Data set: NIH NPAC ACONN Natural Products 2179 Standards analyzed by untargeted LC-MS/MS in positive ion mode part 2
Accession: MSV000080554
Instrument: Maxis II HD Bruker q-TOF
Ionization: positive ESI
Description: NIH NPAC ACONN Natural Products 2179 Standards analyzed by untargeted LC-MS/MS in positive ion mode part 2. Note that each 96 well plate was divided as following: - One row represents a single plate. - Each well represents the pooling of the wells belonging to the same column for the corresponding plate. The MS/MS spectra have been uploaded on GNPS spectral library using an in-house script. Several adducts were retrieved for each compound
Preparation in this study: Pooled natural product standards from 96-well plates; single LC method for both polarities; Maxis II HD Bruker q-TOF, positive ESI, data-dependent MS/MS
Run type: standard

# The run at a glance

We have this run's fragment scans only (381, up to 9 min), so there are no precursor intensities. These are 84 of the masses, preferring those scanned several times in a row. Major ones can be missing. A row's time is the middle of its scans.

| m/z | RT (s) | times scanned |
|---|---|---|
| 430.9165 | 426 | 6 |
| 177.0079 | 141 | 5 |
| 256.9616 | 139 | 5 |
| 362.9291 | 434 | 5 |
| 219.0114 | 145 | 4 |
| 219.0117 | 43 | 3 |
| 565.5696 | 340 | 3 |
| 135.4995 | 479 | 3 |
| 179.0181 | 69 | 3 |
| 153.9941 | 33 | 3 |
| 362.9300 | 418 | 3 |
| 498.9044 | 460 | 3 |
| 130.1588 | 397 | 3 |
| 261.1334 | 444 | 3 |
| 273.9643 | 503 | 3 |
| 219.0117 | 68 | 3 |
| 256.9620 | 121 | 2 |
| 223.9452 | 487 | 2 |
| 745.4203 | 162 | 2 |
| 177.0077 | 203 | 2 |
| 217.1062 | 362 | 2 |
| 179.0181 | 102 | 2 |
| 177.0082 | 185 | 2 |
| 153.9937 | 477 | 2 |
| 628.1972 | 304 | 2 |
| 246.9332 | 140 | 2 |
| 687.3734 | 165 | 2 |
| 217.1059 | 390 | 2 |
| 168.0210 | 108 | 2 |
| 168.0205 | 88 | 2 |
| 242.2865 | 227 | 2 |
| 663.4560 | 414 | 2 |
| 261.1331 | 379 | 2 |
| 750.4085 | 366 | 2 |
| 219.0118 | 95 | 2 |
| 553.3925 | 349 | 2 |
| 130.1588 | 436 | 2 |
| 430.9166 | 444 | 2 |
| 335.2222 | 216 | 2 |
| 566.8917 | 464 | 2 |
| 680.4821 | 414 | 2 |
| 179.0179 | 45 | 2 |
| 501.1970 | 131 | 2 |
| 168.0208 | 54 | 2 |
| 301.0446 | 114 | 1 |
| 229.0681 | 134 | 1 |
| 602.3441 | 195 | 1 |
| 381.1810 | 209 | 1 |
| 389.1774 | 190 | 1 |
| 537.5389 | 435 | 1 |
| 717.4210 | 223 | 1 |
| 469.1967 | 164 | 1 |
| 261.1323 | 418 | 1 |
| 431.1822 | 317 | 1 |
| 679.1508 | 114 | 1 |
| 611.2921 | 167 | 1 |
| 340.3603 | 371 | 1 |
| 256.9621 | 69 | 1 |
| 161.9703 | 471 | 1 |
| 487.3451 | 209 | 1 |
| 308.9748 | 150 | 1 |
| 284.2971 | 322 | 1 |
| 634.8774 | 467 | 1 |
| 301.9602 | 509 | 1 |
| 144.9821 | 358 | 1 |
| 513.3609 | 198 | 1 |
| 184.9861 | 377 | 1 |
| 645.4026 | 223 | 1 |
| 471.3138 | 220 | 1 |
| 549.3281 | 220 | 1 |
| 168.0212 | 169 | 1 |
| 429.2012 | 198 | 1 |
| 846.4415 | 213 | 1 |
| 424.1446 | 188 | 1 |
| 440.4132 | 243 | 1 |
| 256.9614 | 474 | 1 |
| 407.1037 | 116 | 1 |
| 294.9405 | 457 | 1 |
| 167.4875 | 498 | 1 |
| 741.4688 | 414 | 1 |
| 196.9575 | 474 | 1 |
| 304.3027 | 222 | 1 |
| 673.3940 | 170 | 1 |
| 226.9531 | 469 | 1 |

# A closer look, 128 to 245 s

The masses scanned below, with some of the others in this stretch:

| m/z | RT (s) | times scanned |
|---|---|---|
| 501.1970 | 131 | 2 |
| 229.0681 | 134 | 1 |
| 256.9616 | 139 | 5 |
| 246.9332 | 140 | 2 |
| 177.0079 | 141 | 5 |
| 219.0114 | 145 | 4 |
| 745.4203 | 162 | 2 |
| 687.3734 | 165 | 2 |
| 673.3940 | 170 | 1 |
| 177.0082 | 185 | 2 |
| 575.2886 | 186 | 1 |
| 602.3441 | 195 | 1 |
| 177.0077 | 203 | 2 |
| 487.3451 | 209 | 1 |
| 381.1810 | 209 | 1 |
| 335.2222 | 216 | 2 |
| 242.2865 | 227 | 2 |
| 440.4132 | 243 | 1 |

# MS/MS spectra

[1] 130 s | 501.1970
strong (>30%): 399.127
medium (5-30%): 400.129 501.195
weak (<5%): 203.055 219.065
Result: Likely formula C21H34O12 ([M+Na]+, ion C21H34NaO12+). (p = 0.97). Class: Prenol lipids.
Chance of each structure for C21H34O12 [M+Na]+: 0.13 Kanokoside B, CC(C)CC(=O)OC1OC=C(COC2OC(CO)C(O)C(O)C2O)C2CC(O)C(O)(CO)C12; 0.87 none of these

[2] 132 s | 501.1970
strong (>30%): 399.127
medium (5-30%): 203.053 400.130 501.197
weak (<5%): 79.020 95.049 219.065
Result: Likely formula C21H34O12 ([M+Na]+, ion C21H34NaO12+). (p = 0.97). Class: Prenol lipids.
Chance of each structure for C21H34O12 [M+Na]+: 0.13 Kanokoside B, CC(C)CC(=O)OC1OC=C(COC2OC(CO)C(O)C(O)C2O)C2CC(O)C(O)(CO)C12; 0.87 none of these

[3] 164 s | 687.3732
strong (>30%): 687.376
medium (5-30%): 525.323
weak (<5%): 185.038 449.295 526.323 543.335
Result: Likely formula C36H56O11 ([M+Na]+, ion C36H56NaO11+). (p = 0.91) Class: Prenol lipids.

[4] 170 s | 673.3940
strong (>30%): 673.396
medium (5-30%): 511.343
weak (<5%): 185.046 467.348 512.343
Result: Likely formula C36H58O10 ([M+Na]+, ion C36H58NaO10+). (p = 0.98). Class: Prenol lipids.
Chance of each structure for C36H58O10 [M+Na]+: 0.07 Pedunculoside, CC1CCC2(C(=O)OC3OC(CO)C(O)C(O)C3O)CCC3(C)C(=CCC4C5(C)CCC(O)C(C)(CO)C5CCC43C)C2C1(C)O; 0.04 CC1C(CO)CCC2(C(=O)OC3OC(CO)C(O)C(O)C3O)CCC3(C)C(=CCC4C5(C)CC(O)C(O)C(C)(C)C5CCC43C)C12; 0.03 Rosamultin, CC1CCC2(C(=O)OC3OC(CO)C(O)C(O)C3O)CCC3(C)C(=CCC4C5(C)CC(O)C(O)C(C)(C)C5CCC43C)C2C1(C)O; 0.86 none of these

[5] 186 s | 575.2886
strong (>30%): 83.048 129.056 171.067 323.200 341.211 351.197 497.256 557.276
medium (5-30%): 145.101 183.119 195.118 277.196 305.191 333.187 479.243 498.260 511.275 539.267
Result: Assigned product ions: 557.276 C31H41O9+, 497.256 C29H37O7+, 341.211 C22H29O3+, 323.200 C22H27O2+, 171.067 C8H11O4+, 83.048 C5H7O+. [M+H]+ of C31H42O10: Asclepin, CC(=O)OC1CC(C)OC2OC3CC4CCC5C(CCC6(C)C(C7=CC(=O)OC7)CCC56O)C4(C=O)CC3OC12O, or an isomer much like it. (p = 1.00).
Chance of each structure for C31H42O10 [M+H]+: 0.41 Asclepin, CC(=O)OC1CC(C)OC2OC3CC4CCC5C(CCC6(C)C(C7=CC(=O)OC7)CCC56O)C4(C=O)CC3OC12O; 0.19 CC(=O)OC1CC(C)OC2OC3CC4(C=O)C(CCC5C4CCC4(C)C(C6=CC(=O)OC6)CCC54O)CC3OC12O; 0.40 none of these

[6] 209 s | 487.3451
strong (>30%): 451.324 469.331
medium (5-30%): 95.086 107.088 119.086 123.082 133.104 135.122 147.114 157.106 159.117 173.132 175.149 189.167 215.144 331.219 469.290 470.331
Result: Composition C30H47O5+; not identified further. (p = 0.91)

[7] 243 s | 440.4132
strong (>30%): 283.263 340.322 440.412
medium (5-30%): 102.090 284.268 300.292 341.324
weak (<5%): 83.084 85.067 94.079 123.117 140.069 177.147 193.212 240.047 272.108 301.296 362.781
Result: Likely formula C27H53NO3 ([M+H]+, ion C27H54NO3+). (p = 0.93).
Chance of each structure for C27H53NO3 [M+H]+: 0.20 CCCCCCCCCCCCCCCC(=O)OCCN1C(C)(C)CC(O)CC1(C)C (in silico); 0.80 none of these

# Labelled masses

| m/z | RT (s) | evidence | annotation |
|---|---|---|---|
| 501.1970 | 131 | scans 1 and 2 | probably C21H34O12 [M+Na]+ |
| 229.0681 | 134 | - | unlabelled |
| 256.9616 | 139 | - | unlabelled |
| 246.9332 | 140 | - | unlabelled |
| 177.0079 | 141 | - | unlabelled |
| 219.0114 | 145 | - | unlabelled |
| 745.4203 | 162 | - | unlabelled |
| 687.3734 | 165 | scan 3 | probably C36H56O11 [M+Na]+ |
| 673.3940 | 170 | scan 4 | probably C36H58O10 [M+Na]+ |
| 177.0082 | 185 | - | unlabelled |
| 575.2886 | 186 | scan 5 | Asclepin or an isomer, C31H42O10 [M+H]+ |
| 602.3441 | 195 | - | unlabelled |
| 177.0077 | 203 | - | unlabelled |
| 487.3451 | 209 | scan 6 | C30H47O5+ |
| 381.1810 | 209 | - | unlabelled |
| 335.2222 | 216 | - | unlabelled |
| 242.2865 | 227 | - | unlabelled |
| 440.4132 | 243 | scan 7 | probably C27H53NO3 [M+H]+ |